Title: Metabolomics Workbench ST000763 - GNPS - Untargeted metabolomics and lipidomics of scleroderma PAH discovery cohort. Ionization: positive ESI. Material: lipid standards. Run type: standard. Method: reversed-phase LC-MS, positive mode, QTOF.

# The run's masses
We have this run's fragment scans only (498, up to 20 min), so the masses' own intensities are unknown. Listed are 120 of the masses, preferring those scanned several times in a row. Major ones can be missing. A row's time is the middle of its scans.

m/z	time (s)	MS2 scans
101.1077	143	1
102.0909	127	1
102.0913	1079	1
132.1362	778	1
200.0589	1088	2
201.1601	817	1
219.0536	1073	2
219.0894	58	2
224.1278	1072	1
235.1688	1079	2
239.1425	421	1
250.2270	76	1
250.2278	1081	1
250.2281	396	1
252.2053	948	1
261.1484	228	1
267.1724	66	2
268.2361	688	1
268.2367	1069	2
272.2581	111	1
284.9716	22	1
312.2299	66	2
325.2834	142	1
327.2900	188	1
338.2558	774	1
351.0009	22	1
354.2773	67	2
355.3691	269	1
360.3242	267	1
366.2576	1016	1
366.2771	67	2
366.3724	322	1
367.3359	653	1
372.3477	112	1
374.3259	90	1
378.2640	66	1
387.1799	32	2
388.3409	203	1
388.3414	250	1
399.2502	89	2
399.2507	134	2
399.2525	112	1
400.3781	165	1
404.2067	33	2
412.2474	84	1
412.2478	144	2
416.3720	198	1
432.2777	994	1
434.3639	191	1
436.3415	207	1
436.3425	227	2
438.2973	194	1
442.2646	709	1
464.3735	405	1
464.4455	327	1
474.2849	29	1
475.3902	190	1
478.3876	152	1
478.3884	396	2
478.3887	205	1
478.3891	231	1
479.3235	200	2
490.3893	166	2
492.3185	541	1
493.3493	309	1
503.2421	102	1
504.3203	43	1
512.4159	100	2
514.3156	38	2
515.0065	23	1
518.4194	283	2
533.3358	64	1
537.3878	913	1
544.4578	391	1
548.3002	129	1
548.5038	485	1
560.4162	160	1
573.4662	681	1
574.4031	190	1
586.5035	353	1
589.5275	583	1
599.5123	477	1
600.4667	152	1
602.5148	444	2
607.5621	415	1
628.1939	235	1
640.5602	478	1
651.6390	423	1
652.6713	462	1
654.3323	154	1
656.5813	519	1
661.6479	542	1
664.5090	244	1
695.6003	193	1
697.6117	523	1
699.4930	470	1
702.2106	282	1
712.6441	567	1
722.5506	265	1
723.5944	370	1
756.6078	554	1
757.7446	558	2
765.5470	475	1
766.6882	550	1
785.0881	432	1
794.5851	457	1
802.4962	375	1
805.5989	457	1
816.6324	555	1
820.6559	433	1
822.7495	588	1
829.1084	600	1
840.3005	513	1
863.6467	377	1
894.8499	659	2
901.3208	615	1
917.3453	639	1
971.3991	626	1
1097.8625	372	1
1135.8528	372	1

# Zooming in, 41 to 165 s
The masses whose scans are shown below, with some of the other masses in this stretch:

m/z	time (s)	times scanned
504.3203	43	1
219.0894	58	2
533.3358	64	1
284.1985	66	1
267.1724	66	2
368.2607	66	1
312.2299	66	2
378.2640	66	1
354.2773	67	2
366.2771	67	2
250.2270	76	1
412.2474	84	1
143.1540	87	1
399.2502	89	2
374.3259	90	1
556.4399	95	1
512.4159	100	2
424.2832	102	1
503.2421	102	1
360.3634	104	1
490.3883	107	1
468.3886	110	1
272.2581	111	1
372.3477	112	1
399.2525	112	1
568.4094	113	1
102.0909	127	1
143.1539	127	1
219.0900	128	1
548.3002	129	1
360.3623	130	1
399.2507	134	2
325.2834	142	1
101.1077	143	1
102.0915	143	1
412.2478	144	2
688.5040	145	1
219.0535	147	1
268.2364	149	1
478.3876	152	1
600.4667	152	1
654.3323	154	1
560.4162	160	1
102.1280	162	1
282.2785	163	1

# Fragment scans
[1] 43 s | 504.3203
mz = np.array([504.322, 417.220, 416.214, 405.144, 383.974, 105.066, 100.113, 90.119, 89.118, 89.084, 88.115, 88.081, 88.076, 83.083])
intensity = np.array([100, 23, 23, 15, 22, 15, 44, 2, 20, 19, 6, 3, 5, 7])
By mass alone: 100.113 C6H14N+, 88.076 C4H10NO+.

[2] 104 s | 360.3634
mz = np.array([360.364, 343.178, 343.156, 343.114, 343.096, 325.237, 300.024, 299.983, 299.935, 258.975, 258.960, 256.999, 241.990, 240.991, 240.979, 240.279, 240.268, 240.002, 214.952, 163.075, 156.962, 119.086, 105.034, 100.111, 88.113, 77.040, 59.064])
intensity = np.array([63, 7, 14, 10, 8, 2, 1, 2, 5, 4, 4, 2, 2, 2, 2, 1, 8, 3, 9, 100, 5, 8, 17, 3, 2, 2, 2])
Tentative composition C25H46N+. A better scan would help confirm this. Much of the strong signal is not assigned to this ion.

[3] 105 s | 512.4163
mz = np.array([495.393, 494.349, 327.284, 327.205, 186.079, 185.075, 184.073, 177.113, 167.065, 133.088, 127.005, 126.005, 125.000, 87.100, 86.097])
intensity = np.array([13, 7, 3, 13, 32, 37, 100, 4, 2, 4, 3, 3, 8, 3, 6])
Mass differences fit NH3 to 495.393. By mass alone: 86.097 C5H12N+.

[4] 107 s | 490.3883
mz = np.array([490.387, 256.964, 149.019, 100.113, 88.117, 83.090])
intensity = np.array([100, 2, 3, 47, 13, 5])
Formula candidates: C30H52NO4+, score 0.39. By mass alone: 100.113 C6H14N+.

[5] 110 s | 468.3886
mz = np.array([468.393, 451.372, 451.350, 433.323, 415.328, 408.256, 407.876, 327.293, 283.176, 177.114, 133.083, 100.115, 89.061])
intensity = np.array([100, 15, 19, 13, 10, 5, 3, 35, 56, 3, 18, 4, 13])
Composition C24H54NO7+; not identified further. A better scan would help confirm this.

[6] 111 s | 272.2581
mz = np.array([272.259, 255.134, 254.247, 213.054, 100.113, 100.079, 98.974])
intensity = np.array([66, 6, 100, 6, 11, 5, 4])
Tentative composition C16H34NO2+. Estimated probability 0.80.
Fragment ions:
- 100.113: C6H14N+
- 254.247: C16H32NO+ loss of H2O
- 272.259: C16H34NO2+ (precursor)

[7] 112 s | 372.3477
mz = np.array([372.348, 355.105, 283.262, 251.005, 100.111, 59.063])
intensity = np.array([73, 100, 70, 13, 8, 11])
Tentative composition C22H46NO3+. A better scan would help confirm this.

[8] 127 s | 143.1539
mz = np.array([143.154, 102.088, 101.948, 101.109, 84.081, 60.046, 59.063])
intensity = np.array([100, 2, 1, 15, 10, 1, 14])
C8H19N2+; most likely C8H18N2 as [M+H]+. No structure assigned. Estimated probability 0.87. Class: Organonitrogen compounds.
Ranked candidates for C8H18N2 [M+H]+:
- N,N'-di(propan-2-yl)ethene-1,2-diamine, CC(C)NC=CNC(C)C (0.06)
- N,N'-di(propan-2-yl)ethanimidamide, CC(=NC(C)C)NC(C)C (0.06)
- other (0.88)
Fragment ions:
- 84.081: C5H10N+ loss of C3H9N
- 101.109: C5H13N2+ loss of C3H6
- 143.154: C8H19N2+ (precursor)

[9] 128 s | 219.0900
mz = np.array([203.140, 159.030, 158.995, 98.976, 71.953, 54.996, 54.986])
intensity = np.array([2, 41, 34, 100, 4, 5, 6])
Likely metal adduct ion. Estimated probability 0.71.

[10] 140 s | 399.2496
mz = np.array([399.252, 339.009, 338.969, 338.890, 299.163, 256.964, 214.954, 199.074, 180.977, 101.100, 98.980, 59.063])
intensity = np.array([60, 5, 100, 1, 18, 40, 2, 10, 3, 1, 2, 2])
Tentative composition C18H40O7P+. Much of the strong signal is not assigned to this ion.

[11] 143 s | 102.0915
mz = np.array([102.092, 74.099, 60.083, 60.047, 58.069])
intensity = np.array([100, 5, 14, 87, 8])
Tentative composition C5H12NO+.

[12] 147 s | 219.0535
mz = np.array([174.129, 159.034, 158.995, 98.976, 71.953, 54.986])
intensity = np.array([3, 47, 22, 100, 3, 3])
Likely metal adduct ion. Estimated probability 0.60.

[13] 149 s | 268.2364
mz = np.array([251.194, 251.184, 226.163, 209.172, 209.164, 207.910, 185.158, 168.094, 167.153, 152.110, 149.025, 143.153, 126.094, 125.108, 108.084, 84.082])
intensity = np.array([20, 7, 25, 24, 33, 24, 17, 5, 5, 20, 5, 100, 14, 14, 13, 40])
Mass differences fit C3H9N to 209.164.

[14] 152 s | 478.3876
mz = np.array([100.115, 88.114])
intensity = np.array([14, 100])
Composition C29H52NO4+; not identified further. A better scan would help confirm this.

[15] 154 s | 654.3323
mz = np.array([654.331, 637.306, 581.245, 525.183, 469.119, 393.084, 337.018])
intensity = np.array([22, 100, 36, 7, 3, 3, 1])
[M+NH4]+ of C33H50O8P2; best candidate, uncertain: CC(C)(C)c1ccc(OP2(=O)OCC3(CO2)COP(=O)(Oc2ccc(C(C)(C)C)cc2C(C)(C)C)OC3)c(C(C)(C)C)c1. Estimated probability 0.55.
Ranked candidates for C33H50O8P2 [M+NH4]+:
- CC(C)(C)c1ccc(OP2(=O)OCC3(CO2)COP(=O)(Oc2ccc(C(C)(C)C)cc2C(C)(C)C)OC3)c(C(C)(C)C)c1 (0.55)
- other (0.45)
Fragment ions:
- 525.183: C25H35O8P2+
- 581.245: C29H43O8P2+ loss of C4H11N
- 637.306: C33H51O8P2+ loss of NH3
- 654.331: C33H54NO8P2+ (precursor)

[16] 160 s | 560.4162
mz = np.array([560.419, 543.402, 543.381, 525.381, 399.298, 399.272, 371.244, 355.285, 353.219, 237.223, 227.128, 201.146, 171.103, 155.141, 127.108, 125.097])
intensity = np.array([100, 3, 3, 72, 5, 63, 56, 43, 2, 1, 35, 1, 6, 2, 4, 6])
Tentative composition C30H58NO8+.
Fragment ions:
- 125.097: C8H13O+
- 171.103: C9H15O3+
- 227.128: C12H19O4+
- 355.285: C21H39O4+
- 371.244: C20H35O6+
- 399.272: C22H39O6+
- 525.381: C30H53O7+ loss of H2O + NH3
- 560.419: C30H58NO8+ (precursor)

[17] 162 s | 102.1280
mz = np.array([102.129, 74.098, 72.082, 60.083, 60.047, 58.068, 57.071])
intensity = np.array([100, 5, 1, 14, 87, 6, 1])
Tentative composition C6H16N+.

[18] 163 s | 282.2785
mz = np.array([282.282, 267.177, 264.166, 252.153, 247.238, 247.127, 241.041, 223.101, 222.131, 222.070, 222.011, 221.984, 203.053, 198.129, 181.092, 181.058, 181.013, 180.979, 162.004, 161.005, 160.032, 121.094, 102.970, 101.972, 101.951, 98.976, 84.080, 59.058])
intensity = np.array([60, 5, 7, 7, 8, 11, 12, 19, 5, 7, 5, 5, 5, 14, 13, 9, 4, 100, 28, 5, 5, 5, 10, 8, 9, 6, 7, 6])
Tentative composition C18H36NO+.

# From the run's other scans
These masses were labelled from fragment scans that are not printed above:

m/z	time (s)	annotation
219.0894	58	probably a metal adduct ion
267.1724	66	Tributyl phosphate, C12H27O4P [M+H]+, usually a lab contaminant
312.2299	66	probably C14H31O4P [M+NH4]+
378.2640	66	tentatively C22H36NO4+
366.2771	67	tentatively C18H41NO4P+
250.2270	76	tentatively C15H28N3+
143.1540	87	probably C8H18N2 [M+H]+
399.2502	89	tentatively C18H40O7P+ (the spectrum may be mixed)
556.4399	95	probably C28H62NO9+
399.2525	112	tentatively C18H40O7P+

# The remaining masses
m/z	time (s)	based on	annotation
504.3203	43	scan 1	unknown
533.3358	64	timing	probably [2M+H]+ of the molecule that gives 267.1724 (Tributyl phosphate), usually a lab contaminant
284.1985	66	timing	probably [M+NH4]+ of the molecule that gives 267.1724 (Tributyl phosphate), usually a lab contaminant
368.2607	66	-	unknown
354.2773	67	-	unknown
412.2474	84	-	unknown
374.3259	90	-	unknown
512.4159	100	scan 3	unknown
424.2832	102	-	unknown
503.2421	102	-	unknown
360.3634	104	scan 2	tentatively C25H46N+ (the spectrum may be mixed)
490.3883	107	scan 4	unknown
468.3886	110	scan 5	probably C24H54NO7+
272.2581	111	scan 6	tentatively C16H34NO2+
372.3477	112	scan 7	tentatively C22H46NO3+
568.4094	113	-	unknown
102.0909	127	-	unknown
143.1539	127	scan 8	probably C8H18N2 [M+H]+
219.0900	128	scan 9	probably a metal adduct ion
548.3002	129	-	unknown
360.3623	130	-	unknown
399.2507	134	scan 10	tentatively C18H40O7P+ (the spectrum may be mixed)
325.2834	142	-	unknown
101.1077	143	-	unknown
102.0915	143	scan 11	tentatively C5H12NO+
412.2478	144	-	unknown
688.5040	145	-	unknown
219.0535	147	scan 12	probably a metal adduct ion
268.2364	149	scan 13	unknown
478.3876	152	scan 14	probably C29H52NO4+
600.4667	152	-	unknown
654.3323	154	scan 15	tentatively CC(C)(C)c1ccc(OP2(=O)OCC3(CO2)COP(=O)(Oc2ccc(C(C)(C)C)cc2C(C)(C)C)OC3)c(C(C)(C)C)c1, C33H50O8P2 [M+NH4]+, usually a lab contaminant
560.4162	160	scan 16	tentatively C30H58NO8+
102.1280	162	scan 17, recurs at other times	tentatively C6H16N+ (perhaps background, or a peak's tail)
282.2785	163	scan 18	tentatively C18H36NO+

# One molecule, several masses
- At 66 s, 3 masses probably come from one molecule, Tributyl phosphate (C12H27O4P), usually a lab contaminant: 267.1724 [M+H]+, 284.1985 [M+NH4]+ and 533.3358 [2M+H]+.